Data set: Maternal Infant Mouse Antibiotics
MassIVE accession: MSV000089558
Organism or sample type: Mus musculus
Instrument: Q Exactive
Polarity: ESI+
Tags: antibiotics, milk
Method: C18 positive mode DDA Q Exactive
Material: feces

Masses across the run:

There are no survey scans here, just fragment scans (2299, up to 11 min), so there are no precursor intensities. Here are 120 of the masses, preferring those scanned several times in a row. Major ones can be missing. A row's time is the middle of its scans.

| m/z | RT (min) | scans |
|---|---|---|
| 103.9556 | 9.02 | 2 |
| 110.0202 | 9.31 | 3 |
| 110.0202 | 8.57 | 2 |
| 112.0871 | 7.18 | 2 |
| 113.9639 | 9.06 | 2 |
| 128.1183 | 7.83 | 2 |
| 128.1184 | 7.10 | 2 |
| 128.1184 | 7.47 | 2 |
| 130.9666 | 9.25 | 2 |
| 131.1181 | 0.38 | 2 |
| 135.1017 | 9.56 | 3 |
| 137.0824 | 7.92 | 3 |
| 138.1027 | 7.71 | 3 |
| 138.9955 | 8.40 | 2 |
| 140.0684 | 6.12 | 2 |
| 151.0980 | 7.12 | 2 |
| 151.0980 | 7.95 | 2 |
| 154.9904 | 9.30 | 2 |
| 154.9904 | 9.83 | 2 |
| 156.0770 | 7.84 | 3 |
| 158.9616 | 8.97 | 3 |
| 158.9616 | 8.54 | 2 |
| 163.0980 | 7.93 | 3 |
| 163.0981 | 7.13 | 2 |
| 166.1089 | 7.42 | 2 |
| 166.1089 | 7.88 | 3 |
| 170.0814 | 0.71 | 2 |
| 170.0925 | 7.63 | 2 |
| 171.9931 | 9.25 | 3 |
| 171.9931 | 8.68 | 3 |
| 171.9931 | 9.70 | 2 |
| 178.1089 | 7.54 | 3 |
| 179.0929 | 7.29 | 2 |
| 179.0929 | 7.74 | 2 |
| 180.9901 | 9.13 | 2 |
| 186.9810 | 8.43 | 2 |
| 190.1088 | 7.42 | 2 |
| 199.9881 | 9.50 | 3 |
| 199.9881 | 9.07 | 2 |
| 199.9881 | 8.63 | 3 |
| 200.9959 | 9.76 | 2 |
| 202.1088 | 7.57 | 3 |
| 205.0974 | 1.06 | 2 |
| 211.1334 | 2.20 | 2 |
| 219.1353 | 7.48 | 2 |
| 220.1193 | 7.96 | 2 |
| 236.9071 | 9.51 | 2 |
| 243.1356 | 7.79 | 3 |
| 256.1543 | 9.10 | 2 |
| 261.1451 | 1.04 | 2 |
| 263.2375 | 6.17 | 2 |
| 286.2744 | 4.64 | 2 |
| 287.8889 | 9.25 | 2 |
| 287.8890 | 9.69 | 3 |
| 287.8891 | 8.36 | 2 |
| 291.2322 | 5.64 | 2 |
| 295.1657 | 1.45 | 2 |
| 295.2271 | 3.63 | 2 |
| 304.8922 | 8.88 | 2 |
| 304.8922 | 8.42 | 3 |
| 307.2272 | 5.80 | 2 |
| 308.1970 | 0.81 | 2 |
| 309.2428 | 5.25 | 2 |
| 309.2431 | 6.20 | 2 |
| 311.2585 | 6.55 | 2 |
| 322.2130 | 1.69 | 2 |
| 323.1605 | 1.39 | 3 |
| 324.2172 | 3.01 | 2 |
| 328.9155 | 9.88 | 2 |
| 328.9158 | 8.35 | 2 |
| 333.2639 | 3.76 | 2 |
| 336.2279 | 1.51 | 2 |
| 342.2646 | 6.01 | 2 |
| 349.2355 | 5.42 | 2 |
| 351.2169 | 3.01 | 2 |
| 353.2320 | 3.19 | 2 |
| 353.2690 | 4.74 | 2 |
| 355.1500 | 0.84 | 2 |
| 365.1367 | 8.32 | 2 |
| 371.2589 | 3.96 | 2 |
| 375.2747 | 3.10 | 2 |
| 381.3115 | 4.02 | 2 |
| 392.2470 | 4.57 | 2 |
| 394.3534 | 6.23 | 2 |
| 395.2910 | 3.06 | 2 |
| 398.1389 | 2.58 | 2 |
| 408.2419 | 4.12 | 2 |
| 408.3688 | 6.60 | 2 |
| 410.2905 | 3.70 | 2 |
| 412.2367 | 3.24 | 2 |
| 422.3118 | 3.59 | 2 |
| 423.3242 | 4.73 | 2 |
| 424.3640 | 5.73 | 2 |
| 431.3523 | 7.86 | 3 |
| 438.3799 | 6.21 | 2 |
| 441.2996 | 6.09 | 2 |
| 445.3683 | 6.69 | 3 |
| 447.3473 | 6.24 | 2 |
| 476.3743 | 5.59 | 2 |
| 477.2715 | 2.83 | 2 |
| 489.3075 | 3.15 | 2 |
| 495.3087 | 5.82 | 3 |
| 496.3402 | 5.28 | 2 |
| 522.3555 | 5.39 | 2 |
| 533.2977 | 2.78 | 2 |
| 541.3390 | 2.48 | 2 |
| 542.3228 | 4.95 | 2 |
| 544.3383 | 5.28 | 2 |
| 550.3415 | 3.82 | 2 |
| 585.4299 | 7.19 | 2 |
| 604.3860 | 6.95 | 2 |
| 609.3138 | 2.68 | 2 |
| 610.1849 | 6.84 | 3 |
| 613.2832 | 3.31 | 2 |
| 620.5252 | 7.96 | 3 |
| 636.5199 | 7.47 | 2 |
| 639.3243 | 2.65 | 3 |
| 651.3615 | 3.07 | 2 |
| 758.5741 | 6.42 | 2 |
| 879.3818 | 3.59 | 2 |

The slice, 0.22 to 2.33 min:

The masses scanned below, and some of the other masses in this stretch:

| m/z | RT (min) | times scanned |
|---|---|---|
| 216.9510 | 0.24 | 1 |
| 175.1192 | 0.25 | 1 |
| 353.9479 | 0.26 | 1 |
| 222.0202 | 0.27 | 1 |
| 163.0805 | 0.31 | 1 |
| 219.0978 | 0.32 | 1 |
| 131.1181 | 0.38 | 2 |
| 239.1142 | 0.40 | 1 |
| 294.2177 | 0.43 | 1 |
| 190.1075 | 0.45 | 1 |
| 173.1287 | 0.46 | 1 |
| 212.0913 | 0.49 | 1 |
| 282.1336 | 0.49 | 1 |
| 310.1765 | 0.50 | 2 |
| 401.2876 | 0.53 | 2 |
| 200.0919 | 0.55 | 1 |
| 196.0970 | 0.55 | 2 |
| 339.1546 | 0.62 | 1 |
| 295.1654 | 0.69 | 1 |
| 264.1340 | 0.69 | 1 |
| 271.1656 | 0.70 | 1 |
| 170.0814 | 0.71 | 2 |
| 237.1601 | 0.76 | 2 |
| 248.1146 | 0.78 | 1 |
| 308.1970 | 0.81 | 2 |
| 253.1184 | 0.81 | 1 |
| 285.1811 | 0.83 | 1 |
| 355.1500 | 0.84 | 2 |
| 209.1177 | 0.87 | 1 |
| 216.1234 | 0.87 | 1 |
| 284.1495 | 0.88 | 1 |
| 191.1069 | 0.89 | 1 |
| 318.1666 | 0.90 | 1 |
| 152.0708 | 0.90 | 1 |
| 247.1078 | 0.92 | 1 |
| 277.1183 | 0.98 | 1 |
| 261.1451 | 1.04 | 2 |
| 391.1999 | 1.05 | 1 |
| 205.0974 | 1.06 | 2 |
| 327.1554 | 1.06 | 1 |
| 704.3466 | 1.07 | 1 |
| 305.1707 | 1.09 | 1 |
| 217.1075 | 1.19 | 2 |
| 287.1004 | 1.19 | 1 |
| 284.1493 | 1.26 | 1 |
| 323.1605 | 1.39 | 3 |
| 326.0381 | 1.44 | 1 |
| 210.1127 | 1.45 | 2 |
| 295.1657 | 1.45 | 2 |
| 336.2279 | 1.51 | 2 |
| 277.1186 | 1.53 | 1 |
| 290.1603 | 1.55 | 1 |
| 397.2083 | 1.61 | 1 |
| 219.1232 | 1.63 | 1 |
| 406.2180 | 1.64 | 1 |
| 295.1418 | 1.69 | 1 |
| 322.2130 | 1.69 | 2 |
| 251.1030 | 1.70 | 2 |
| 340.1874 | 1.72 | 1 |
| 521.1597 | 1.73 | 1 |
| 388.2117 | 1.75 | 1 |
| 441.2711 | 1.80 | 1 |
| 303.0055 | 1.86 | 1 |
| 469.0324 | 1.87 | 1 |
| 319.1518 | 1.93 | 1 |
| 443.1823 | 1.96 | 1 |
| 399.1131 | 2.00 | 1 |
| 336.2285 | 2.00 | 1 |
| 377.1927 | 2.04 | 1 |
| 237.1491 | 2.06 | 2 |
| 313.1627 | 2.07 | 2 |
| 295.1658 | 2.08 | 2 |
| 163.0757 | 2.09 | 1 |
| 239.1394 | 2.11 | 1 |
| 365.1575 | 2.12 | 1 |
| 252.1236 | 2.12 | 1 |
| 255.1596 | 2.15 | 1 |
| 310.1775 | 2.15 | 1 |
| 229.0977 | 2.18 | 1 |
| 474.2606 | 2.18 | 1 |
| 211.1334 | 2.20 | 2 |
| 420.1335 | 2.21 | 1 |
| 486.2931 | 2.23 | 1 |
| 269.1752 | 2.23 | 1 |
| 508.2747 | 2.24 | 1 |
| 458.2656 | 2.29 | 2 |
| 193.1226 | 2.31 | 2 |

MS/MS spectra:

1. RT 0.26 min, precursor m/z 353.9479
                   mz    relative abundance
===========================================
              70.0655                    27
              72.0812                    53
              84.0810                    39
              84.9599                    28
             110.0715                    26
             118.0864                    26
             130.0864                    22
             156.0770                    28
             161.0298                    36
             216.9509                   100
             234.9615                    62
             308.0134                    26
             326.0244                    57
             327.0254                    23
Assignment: Fragments with one fitting formula: 130.0864 C6H12NO2+, 118.0864 C5H12NO2+, 110.0715 C5H8N3+, 84.0810 C5H10N+, 72.0812 C4H10N+, 70.0655 C4H8N+.

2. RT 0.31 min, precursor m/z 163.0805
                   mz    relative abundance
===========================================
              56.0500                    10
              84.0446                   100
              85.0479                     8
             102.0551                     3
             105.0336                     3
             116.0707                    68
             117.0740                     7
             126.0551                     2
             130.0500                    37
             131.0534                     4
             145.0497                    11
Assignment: Unknown.

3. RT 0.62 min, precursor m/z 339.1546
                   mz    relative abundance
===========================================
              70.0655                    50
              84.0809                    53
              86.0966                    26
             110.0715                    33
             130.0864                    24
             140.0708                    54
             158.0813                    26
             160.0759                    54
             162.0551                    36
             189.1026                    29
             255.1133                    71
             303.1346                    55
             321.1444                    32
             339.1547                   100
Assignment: Precursor loses H2O to 321.1444, 2 H2O to 303.1346. Candidate ion formulas, none certain: C16H23N2O6+ 0.87. If right, neutral C16H22N2O6, [M+H]+. Assuming C16H23N2O6+: peaks explained: 321.1444 C16H21N2O5+, 303.1346 C16H19N2O4+, 255.1133 C15H15N2O2+, 189.1026 C11H13N2O+, 162.0551 C9H8NO2+, 160.0759 C10H10NO+, 158.0813 C7H12NO3+, 140.0708 C7H10NO2+, 130.0864 C6H12NO2+, 86.0966 C5H12N+, 84.0809 C5H10N+, 70.0655 C4H8N+.

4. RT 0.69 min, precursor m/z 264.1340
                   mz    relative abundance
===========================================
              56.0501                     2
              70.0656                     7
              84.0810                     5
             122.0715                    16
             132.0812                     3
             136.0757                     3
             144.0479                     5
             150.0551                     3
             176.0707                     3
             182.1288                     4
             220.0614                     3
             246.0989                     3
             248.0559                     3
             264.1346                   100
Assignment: Fragments with one fitting formula: 136.0757 C8H10NO+, 132.0812 C9H10N+, 122.0715 C6H8N3+, 84.0810 C5H10N+, 70.0656 C4H8N+, 56.0501 C3H6N+.

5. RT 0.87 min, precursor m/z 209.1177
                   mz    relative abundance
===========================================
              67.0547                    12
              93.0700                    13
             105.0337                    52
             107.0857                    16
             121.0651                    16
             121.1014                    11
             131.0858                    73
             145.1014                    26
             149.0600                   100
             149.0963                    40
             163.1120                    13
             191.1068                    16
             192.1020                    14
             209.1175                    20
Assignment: Ion formula C12H17O3+; adduct and structure open.
Peaks: m/z 67.0547 C5H7+ | m/z 93.0700 C7H9+ | m/z 105.0337 C7H5O+ | m/z 107.0857 C8H11+ | m/z 121.0651 C8H9O+ | m/z 131.0858 C10H11+ | m/z 145.1014 C11H13+ | m/z 149.0600 C9H9O2+ | m/z 149.0963 C10H13O+ | m/z 163.1120 C11H15O+ | m/z 191.1068 C12H15O2+ | m/z 209.1175 C12H17O3+ precursor

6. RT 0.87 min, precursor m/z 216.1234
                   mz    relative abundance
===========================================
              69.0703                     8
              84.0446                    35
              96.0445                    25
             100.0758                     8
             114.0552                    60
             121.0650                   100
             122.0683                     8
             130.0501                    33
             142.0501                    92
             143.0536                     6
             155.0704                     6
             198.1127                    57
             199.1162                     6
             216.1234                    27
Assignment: C10H18NO4+; most likely C10H17NO4 as [M+H]+. No structure assigned.
Chance of each structure for C10H17NO4 [M+H]+: CC(C)(O)CCN1C(=O)CCC1C(=O)O: 42% | not listed: 58%
Peaks: m/z 69.0703 C5H9+ | m/z 84.0446 C4H6NO+ | m/z 96.0445 C5H6NO+ | m/z 100.0758 C5H10NO+ | m/z 114.0552 C5H8NO2+ | m/z 121.0650 C8H9O+ | m/z 130.0501 C5H8NO3+ | m/z 142.0501 C6H8NO3+ | m/z 155.0704 C8H11O3+ | m/z 198.1127 C10H16NO3+ | m/z 216.1234 C10H18NO4+ precursor

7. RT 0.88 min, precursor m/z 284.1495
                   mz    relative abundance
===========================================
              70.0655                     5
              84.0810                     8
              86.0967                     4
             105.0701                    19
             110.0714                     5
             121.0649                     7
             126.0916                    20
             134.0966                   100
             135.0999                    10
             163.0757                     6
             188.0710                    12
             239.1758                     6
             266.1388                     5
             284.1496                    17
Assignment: C14H22NO5+; most likely C14H21NO5 as [M+H]+. No structure assigned.
Peaks: m/z 70.0655 C4H8N+ | m/z 84.0810 C5H10N+ | m/z 86.0967 C5H12N+ | m/z 105.0701 C8H9+ | m/z 121.0649 C8H9O+ | m/z 126.0916 C7H12NO+ | m/z 134.0966 C9H12N+ | m/z 163.0757 C10H11O2+ | m/z 188.0710 C11H10NO2+ | m/z 266.1388 C14H20NO4+ | m/z 284.1496 C14H22NO5+ precursor

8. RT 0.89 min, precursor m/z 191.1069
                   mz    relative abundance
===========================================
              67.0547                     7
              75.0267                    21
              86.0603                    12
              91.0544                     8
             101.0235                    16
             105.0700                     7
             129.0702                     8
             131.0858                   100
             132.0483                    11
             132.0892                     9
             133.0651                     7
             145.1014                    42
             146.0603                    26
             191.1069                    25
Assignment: Ion formula C12H15O2+; adduct and structure open.
Peaks: m/z 67.0547 C5H7+ | m/z 91.0544 C7H7+ | m/z 105.0700 C8H9+ | m/z 129.0702 C10H9+ | m/z 131.0858 C10H11+ | m/z 133.0651 C9H9O+ | m/z 145.1014 C11H13+ | m/z 191.1069 C12H15O2+ precursor

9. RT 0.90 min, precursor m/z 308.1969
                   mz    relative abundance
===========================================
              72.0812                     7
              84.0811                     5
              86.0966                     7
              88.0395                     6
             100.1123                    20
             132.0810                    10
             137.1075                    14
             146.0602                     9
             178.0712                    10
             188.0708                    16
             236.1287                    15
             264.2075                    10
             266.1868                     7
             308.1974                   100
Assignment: Ion formula C16H26N3O3+; adduct and structure open. Class: Carboxylic acids and derivatives. This scan alone may not settle the call.
Peaks: m/z 72.0812 C4H10N+ | m/z 84.0811 C5H10N+ | m/z 86.0966 C5H12N+ | m/z 88.0395 C3H6NO2+ | m/z 100.1123 C6H14N+ | m/z 132.0810 C9H10N+ | m/z 137.1075 C8H13N2+ | m/z 146.0602 C9H8NO+ | m/z 236.1287 C13H18NO3+ | m/z 264.2075 C15H26N3O+ | m/z 266.1868 C14H24N3O2+ | m/z 308.1974 C16H26N3O3+ precursor

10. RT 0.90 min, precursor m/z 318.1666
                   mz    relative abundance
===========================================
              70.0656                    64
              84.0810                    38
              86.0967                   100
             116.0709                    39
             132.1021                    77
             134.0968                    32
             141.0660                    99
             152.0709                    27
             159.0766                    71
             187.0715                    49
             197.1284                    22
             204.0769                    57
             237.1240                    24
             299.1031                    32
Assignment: Best ion formula, uncertain: C13H24N3O6+.
Chance of each structure for C13H23N3O6 [M+H]+: Gly-Glu-Leu, CC(C)CC(NC(=O)C(CCC(=O)O)NC(=O)CN)C(=O)O: 17% | Asp-Ala-Ile, CCC(C)C(NC(=O)C(C)NC(=O)C(N)CC(=O)O)C(=O)O: 9% | Ala-Asp-Leu, CC(C)CC(NC(=O)C(CC(=O)O)NC(=O)C(C)N)C(=O)O: 5% | Gly-Glu-Ile, CCC(C)C(NC(=O)C(CCC(=O)O)NC(=O)CN)C(=O)O: 4% | Ala-Asp-Ile, CCC(C)C(NC(=O)C(CC(=O)O)NC(=O)C(C)N)C(=O)O: 4% | not listed: 61%
Peaks: m/z 70.0656 C4H8N+ | m/z 84.0810 C5H10N+ | m/z 86.0967 C5H12N+ | m/z 116.0709 C5H10NO2+ | m/z 132.1021 C6H14NO2+ | m/z 134.0968 C9H12N+ | m/z 141.0660 C6H9N2O2+ | m/z 152.0709 C8H10NO2+ | m/z 159.0766 C6H11N2O3+ | m/z 187.0715 C7H11N2O4+ | m/z 197.1284 C10H17N2O2+ | m/z 204.0769 C10H10N3O2+ | m/z 237.1240 C12H17N2O3+

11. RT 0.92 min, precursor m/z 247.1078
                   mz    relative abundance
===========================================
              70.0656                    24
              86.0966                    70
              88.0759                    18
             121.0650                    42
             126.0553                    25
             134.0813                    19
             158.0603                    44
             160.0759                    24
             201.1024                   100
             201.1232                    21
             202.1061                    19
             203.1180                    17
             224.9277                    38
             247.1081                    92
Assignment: C13H15N2O3+; most likely C13H14N2O3 as [M+H]+. No structure assigned.
Peaks: m/z 70.0656 C4H8N+ | m/z 88.0759 C4H10NO+ | m/z 121.0650 C8H9O+ | m/z 126.0553 C6H8NO2+ | m/z 158.0603 C10H8NO+ | m/z 160.0759 C10H10NO+ | m/z 201.1024 C12H13N2O+ | m/z 203.1180 C12H15N2O+ | m/z 247.1081 C13H15N2O3+ precursor

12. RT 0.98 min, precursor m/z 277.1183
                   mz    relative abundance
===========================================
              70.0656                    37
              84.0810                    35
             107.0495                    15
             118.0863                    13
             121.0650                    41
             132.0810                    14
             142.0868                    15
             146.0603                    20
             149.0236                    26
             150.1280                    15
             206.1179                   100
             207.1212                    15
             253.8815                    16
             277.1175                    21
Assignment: Best ion formula, uncertain: C14H17N2O4+.
Peaks: m/z 70.0656 C4H8N+ | m/z 84.0810 C5H10N+ | m/z 107.0495 C7H7O+ | m/z 118.0863 C5H12NO2+ | m/z 121.0650 C8H9O+ | m/z 132.0810 C9H10N+ | m/z 142.0868 C7H12NO2+ | m/z 146.0603 C9H8NO+ | m/z 149.0236 C8H5O3+ | m/z 206.1179 C12H16NO2+ | m/z 277.1175 C14H17N2O4+ precursor

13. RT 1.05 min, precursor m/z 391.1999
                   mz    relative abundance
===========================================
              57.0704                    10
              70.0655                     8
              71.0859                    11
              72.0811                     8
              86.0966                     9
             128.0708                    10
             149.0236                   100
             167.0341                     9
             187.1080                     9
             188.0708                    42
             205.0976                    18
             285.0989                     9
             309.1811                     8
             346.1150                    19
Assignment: Fragments with one fitting formula: 128.0708 C6H10NO2+, 86.0966 C5H12N+, 72.0811 C4H10N+, 71.0859 C5H11+, 70.0655 C4H8N+, 57.0704 C4H9+.

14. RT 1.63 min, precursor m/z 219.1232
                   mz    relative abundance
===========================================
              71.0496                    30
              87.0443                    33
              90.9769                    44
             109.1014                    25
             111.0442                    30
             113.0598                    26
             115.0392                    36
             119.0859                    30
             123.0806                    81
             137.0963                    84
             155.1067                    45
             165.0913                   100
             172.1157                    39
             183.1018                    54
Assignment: Precursor loses 2 H2O to 183.1018, 3 H2O to 165.0913, CH2O2 + H2O to 155.1067. Candidate ion formulas, none certain: C10H19O5+ 0.90. If right, neutral C10H18O5, [M+H]+. Assuming C10H19O5+: assigned product ions: 183.1018 C10H15O3+, 165.0913 C10H13O2+, 155.1067 C9H15O2+, 137.0963 C9H13O+, 123.0806 C8H11O+, 119.0859 C9H11+, 115.0392 C5H7O3+, 113.0598 C6H9O2+, 111.0442 C6H7O2+, 109.1014 C8H13+, 87.0443 C4H7O2+, 71.0496 C4H7O+. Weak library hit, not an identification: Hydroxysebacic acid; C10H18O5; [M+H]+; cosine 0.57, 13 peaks. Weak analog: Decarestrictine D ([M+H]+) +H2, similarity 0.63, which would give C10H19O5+.

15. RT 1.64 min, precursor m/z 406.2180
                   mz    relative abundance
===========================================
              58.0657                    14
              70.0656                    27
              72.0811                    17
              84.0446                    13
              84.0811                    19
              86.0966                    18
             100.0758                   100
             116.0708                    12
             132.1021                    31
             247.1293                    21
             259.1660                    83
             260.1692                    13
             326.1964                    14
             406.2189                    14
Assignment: C17H32N3O8+; most likely C17H31N3O8 as [M+H]+. No structure assigned.
Peaks: m/z 58.0657 C3H8N+ | m/z 70.0656 C4H8N+ | m/z 72.0811 C4H10N+ | m/z 84.0446 C4H6NO+ | m/z 84.0811 C5H10N+ | m/z 86.0966 C5H12N+ | m/z 100.0758 C5H10NO+ | m/z 116.0708 C5H10NO2+ | m/z 132.1021 C6H14NO2+ | m/z 247.1293 C10H19N2O5+ | m/z 259.1660 C12H23N2O4+ | m/z 406.2189 C17H32N3O8+ precursor

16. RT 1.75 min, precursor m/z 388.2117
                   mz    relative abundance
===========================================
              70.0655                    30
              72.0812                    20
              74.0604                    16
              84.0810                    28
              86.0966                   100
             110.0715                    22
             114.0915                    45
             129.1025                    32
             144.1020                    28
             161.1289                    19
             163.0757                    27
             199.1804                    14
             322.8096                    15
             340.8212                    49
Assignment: Best ion formula, uncertain: C22H30NO5+. This scan alone may not settle the call.
Peaks: m/z 70.0655 C4H8N+ | m/z 72.0812 C4H10N+ | m/z 74.0604 C3H8NO+ | m/z 84.0810 C5H10N+ | m/z 86.0966 C5H12N+ | m/z 114.0915 C6H12NO+ | m/z 144.1020 C7H14NO2+ | m/z 163.0757 C10H11O2+

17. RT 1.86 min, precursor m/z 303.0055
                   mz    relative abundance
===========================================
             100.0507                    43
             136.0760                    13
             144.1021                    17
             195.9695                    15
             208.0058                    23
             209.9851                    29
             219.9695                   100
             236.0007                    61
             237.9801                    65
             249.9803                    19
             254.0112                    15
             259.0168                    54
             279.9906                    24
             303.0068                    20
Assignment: Precursor loses CO2 to 259.0168. Fragments with one fitting formula: 100.0507 C3H6N3O+.

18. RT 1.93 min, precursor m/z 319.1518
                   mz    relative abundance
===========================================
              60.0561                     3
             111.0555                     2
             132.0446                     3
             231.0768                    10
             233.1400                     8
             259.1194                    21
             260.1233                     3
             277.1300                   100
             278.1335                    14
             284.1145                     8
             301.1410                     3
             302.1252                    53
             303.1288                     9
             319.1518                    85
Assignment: Best ion formula, uncertain: C14H19N6O3+.
Peaks: m/z 231.0768 C12H11N2O3+ | m/z 233.1400 C12H17N4O+ | m/z 259.1194 C13H15N4O2+ | m/z 277.1300 C13H17N4O3+ | m/z 284.1145 C14H14N5O2+ | m/z 302.1252 C14H16N5O3+ | m/z 319.1518 C14H19N6O3+ precursor

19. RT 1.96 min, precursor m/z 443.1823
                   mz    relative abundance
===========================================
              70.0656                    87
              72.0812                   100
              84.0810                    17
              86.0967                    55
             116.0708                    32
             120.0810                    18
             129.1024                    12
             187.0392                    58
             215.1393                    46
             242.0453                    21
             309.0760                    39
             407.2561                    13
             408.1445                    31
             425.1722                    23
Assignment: Precursor loses H2O to 425.1722, H2O + NH3 to 408.1445. Candidate ion formulas, none certain: C23H27N2O7+ 0.62. If right, neutral C23H26N2O7, [M+H]+. Assuming C23H27N2O7+: peaks explained: 425.1722 C23H25N2O6+, 408.1445 C23H22NO6+, 309.0760 C18H13O5+, 242.0453 C13H8NO4+, 215.1393 C10H19N2O3+, 187.0392 C11H7O3+, 129.1024 C6H13N2O+, 120.0810 C8H10N+, 116.0708 C5H10NO2+, 86.0967 C5H12N+, 84.0810 C5H10N+, 72.0812 C4H10N+, 70.0656 C4H8N+.

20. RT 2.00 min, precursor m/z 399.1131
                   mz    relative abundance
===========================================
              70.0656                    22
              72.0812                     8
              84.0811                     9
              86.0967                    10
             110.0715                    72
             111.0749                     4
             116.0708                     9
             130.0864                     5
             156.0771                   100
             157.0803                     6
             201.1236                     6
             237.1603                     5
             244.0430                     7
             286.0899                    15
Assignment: Fragments with one fitting formula: 156.0771 C6H10N3O2+, 116.0708 C5H10NO2+, 110.0715 C5H8N3+, 86.0967 C5H12N+, 84.0811 C5H10N+, 72.0812 C4H10N+, 70.0656 C4H8N+. Candidate ion formulas, none certain: C19H19N4O4S+ 0.24.

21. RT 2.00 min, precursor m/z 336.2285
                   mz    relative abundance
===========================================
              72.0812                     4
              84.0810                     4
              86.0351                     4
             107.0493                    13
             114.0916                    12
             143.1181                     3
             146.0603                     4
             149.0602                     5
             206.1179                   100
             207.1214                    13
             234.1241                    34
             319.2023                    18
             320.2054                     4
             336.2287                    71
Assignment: C18H30N3O3+; most likely C18H29N3O3 as [M+H]+. No structure assigned. Class: Phenols.
Chance of each structure for C18H29N3O3 [M+H]+: CC(=O)NCCCCNCCCNC(=O)CCc1ccc(O)cc1 (in silico): 20% | not listed: 80%
Peaks: m/z 72.0812 C4H10N+ | m/z 107.0493 C7H7O+ | m/z 114.0916 C6H12NO+ | m/z 146.0603 C9H8NO+ | m/z 149.0602 C9H9O2+ | m/z 206.1179 C12H16NO2+ | m/z 234.1241 C12H16N3O2+ | m/z 319.2023 C18H27N2O3+ | m/z 336.2287 C18H30N3O3+ precursor

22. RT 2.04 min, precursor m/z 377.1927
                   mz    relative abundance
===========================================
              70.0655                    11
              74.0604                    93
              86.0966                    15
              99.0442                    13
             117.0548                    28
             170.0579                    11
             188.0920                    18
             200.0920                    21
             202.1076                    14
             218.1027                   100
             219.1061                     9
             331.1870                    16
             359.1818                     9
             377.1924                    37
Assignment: C16H29N2O8+; most likely C16H28N2O8 as [M+H]+. No structure assigned.
Peaks: m/z 70.0655 C4H8N+ | m/z 74.0604 C3H8NO+ | m/z 86.0966 C5H12N+ | m/z 99.0442 C5H7O2+ | m/z 117.0548 C5H9O3+ | m/z 170.0579 C8H10O4+• | m/z 188.0920 C8H14NO4+ | m/z 200.0920 C9H14NO4+ | m/z 202.1076 C9H16NO4+ | m/z 218.1027 C9H16NO5+ | m/z 331.1870 C15H27N2O6+ | m/z 359.1818 C16H27N2O7+ | m/z 377.1924 C16H29N2O8+ precursor

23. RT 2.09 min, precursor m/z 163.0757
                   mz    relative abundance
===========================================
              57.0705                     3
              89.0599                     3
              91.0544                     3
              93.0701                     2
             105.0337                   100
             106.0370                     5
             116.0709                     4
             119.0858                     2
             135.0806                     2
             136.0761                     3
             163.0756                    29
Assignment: Ion formula C10H11O2+; adduct and structure open.
Peaks: m/z 105.0337 C7H5O+ | m/z 163.0756 C10H11O2+ precursor

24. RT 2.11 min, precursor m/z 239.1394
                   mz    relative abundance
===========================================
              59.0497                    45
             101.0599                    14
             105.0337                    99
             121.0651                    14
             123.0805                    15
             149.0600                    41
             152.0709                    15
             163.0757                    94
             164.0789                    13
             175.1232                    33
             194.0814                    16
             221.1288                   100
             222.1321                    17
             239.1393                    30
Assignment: Ion formula C12H19N2O3+; adduct and structure open.
Chance of each structure for C12H15NO3 [M+NH4]+: Carbofuran, CNC(=O)Oc1cccc2c1OC(C)(C)C2: 16% | not listed: 84%
Peaks: m/z 59.0497 C3H7O+ | m/z 101.0599 C5H9O2+ | m/z 105.0337 C7H5O+ | m/z 121.0651 C8H9O+ | m/z 123.0805 C8H11O+ | m/z 149.0600 C9H9O2+ | m/z 152.0709 C8H10NO2+ | m/z 163.0757 C10H11O2+ | m/z 175.1232 C11H15N2+ | m/z 194.0814 C10H12NO3+ | m/z 221.1288 C12H17N2O2+ | m/z 239.1393 C12H19N2O3+ precursor

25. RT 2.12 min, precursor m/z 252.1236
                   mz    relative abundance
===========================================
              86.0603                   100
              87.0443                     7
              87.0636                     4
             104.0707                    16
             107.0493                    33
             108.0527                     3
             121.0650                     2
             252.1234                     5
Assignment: C13H18NO4+; most likely C13H17NO4 as [M+H]+. No structure assigned. Class: Carboxylic acids and derivatives.
Chance of each structure for C13H17NO4 [M+H]+: O=C(O)CCCNC(=O)CCc1ccc(O)cc1 (in silico): 21% | not listed: 79%
Peaks: m/z 86.0603 C4H8NO+ | m/z 87.0443 C4H7O2+ | m/z 104.0707 C4H10NO2+ | m/z 107.0493 C7H7O+ | m/z 252.1234 C13H18NO4+ precursor

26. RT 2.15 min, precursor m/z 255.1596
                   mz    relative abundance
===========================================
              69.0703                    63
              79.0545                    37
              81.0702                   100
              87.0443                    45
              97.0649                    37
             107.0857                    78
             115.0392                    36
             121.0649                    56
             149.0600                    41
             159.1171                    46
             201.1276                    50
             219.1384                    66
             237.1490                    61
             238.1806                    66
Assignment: Formula only (level 4): ion C14H23O4+; adduct uncertain.
Peaks: m/z 69.0703 C5H9+ | m/z 79.0545 C6H7+ | m/z 81.0702 C6H9+ | m/z 87.0443 C4H7O2+ | m/z 97.0649 C6H9O+ | m/z 107.0857 C8H11+ | m/z 115.0392 C5H7O3+ | m/z 121.0649 C8H9O+ | m/z 159.1171 C12H15+ | m/z 201.1276 C14H17O+ | m/z 219.1384 C14H19O2+ | m/z 237.1490 C14H21O3+

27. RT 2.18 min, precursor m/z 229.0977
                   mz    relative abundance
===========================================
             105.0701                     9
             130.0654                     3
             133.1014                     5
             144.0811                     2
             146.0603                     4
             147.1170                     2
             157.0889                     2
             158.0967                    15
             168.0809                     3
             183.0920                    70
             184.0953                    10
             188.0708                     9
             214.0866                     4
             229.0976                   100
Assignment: [M+H]+ of C13H12N2O2; best candidate, uncertain: CC1=NC(C(=O)O)Cc2c1[nH]c1ccccc21.
Chance of each structure for C13H12N2O2 [M+H]+: CC1=NC(C(=O)O)Cc2c1[nH]c1ccccc21: 55% | not listed: 45%
Peaks: m/z 105.0701 C8H9+ | m/z 133.1014 C10H13+ | m/z 146.0603 C9H8NO+ | m/z 158.0967 C11H12N+ | m/z 168.0809 C12H10N+ | m/z 183.0920 C12H11N2+ | m/z 188.0708 C11H10NO2+ | m/z 229.0976 C13H13N2O2+ precursor

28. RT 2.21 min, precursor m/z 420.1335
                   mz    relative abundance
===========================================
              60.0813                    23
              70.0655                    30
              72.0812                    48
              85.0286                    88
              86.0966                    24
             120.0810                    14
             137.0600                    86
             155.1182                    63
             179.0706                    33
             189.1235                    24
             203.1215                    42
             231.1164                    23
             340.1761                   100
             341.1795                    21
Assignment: C17H26NO9S+; most likely C17H25NO9S as [M+H]+. No structure assigned. Class: Fatty Acyls.
Peaks: m/z 60.0813 C3H10N+ | m/z 70.0655 C4H8N+ | m/z 72.0812 C4H10N+ | m/z 85.0286 C4H5O2+ | m/z 86.0966 C5H12N+ | m/z 120.0810 C8H10N+ | m/z 137.0600 C8H9O2+ | m/z 179.0706 C10H11O3+ | m/z 340.1761 C17H26NO6+

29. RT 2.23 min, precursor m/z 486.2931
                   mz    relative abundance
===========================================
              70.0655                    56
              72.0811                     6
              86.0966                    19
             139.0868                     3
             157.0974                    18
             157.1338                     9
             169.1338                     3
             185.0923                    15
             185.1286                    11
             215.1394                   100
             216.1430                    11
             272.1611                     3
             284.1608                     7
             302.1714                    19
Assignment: C22H40N5O7+; most likely C22H39N5O7 as [M+H]+. No structure assigned. Class: Polypeptides.
Chance of each structure for C22H39N5O7 [M+H]+: CC(C)CC(NC(=O)C(C)N)C(=O)NC(CO)C(=O)N1CCCC1C(=O)NC(C(=O)O)C(C)C (in silico): 6% | CC(C)CC(N)C(=O)NC(C)C(=O)NC(CO)C(=O)N1CCCC1C(=O)NC(C(=O)O)C(C)C (in silico): 6% | not listed: 88%
Peaks: m/z 70.0655 C4H8N+ | m/z 72.0811 C4H10N+ | m/z 86.0966 C5H12N+ | m/z 157.0974 C7H13N2O2+ | m/z 157.1338 C8H17N2O+ | m/z 185.0923 C8H13N2O3+ | m/z 185.1286 C9H17N2O2+ | m/z 215.1394 C10H19N2O3+ | m/z 284.1608 C13H22N3O4+ | m/z 302.1714 C13H24N3O5+

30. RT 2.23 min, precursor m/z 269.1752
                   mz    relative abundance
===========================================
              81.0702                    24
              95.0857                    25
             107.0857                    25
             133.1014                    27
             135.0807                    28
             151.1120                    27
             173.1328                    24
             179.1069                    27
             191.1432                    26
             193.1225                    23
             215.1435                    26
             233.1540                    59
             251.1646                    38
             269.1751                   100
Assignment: Ion formula C15H25O4+; adduct and structure open.
Peaks: m/z 81.0702 C6H9+ | m/z 95.0857 C7H11+ | m/z 107.0857 C8H11+ | m/z 133.1014 C10H13+ | m/z 135.0807 C9H11O+ | m/z 151.1120 C10H15O+ | m/z 173.1328 C13H17+ | m/z 179.1069 C11H15O2+ | m/z 191.1432 C13H19O+ | m/z 193.1225 C12H17O2+ | m/z 215.1435 C15H19O+ | m/z 233.1540 C15H21O2+ | m/z 251.1646 C15H23O3+ | m/z 269.1751 C15H25O4+ precursor

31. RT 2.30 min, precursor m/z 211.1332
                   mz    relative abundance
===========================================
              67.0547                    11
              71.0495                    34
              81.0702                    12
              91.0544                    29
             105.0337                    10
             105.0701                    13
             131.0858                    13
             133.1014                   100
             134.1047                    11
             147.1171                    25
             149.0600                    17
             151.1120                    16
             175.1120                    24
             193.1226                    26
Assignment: Ion formula C12H19O3+; adduct and structure open.
Peaks: m/z 67.0547 C5H7+ | m/z 71.0495 C4H7O+ | m/z 81.0702 C6H9+ | m/z 91.0544 C7H7+ | m/z 105.0337 C7H5O+ | m/z 105.0701 C8H9+ | m/z 131.0858 C10H11+ | m/z 133.1014 C10H13+ | m/z 147.1171 C11H15+ | m/z 149.0600 C9H9O2+ | m/z 151.1120 C10H15O+ | m/z 175.1120 C12H15O+ | m/z 193.1226 C12H17O2+

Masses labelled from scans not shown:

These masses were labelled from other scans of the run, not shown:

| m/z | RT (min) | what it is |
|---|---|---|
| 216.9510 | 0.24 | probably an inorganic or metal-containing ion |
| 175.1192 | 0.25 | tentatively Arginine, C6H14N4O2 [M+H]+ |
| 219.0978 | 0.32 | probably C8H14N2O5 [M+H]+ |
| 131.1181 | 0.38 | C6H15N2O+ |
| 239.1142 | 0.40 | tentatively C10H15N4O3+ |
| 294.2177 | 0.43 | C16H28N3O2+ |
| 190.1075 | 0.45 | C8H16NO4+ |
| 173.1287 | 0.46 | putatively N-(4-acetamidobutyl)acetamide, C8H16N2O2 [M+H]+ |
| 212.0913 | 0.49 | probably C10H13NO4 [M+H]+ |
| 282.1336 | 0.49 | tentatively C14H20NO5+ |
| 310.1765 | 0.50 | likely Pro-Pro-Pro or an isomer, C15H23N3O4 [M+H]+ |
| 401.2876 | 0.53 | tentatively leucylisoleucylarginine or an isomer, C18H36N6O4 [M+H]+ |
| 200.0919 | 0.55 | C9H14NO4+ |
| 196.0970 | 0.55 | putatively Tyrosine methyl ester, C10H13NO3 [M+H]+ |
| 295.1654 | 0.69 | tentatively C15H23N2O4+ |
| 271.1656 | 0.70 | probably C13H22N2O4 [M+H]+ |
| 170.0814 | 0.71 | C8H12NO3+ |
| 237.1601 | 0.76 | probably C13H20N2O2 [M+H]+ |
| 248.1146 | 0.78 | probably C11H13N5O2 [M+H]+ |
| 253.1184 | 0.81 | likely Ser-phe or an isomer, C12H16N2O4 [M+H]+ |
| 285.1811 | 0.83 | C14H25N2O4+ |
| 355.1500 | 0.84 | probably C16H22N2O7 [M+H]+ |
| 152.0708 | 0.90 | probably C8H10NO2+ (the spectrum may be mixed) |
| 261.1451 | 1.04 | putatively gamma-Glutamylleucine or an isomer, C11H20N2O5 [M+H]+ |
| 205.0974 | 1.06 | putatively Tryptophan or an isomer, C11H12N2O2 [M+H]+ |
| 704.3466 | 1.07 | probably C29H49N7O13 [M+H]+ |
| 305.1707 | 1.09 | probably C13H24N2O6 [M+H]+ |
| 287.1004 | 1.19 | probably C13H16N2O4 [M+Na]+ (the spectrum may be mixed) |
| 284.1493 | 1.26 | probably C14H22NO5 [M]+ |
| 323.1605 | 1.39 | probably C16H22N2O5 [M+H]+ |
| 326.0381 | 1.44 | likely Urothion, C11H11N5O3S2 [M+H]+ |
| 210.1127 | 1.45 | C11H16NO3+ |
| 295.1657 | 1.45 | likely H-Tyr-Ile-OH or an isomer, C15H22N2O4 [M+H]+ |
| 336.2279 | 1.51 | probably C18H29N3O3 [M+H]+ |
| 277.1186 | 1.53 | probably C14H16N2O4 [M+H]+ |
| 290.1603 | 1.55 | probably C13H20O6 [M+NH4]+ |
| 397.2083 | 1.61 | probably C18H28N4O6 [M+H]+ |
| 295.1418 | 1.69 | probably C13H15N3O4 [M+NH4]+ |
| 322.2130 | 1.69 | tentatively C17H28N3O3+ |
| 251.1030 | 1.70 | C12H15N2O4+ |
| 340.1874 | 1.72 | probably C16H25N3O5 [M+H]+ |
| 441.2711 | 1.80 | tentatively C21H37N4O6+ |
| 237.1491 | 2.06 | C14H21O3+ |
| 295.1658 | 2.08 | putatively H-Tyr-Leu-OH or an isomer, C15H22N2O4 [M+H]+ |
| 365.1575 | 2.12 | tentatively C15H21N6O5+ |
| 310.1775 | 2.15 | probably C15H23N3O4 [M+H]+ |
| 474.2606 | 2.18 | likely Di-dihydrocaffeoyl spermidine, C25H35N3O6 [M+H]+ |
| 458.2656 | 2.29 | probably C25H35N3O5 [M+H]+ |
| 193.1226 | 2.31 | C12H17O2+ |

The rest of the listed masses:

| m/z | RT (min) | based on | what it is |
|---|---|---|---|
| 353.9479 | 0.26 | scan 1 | not assigned |
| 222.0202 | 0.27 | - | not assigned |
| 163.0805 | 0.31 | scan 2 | not assigned |
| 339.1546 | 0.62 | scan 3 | not assigned |
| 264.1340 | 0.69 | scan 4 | not assigned |
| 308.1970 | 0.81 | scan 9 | probably C16H26N3O3+ |
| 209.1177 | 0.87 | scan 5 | C12H17O3+ |
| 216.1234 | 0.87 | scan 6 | probably C10H17NO4 [M+H]+ |
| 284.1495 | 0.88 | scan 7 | probably C14H21NO5 [M+H]+ |
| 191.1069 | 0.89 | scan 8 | C12H15O2+ |
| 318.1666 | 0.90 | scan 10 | tentatively C13H24N3O6+ |
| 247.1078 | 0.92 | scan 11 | probably C13H14N2O3 [M+H]+ |
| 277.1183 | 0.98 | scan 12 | tentatively C14H17N2O4+ |
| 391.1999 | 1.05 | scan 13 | not assigned |
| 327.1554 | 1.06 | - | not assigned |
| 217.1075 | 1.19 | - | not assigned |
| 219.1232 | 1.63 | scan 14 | not assigned |
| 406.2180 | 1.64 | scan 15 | probably C17H31N3O8 [M+H]+ |
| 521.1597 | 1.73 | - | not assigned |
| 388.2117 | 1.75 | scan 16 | tentatively C22H30NO5+ |
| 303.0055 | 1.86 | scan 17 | not assigned |
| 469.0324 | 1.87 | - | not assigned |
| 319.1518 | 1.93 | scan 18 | tentatively C14H19N6O3+ |
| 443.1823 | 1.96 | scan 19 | not assigned |
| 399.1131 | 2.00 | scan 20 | not assigned |
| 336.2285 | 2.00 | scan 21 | probably C18H29N3O3 [M+H]+ |
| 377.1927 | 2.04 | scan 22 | probably C16H28N2O8 [M+H]+ |
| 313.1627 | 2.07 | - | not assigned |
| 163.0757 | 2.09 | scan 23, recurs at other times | C10H11O2+ (perhaps background, or a peak's tail) |
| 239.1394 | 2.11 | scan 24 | C12H19N2O3+ |
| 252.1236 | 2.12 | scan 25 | probably C13H17NO4 [M+H]+ |
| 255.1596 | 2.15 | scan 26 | C14H23O4+ |
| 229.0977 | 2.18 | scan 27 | tentatively CC1=NC(C(=O)O)Cc2c1[nH]c1ccccc21, C13H12N2O2 [M+H]+ |
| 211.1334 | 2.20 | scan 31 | C12H19O3+ |
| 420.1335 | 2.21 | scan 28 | probably C17H25NO9S [M+H]+ |
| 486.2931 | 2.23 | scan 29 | probably C22H39N5O7 [M+H]+ |
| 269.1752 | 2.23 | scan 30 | C15H25O4+ |
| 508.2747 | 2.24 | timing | probably [M+Na]+ of the molecule that gives 486.2931 (C22H39N5O7) |

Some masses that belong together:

- At 2.23 min, 2 masses probably come from one molecule, C22H39N5O7: 486.2931 [M+H]+ and 508.2747 [M+Na]+.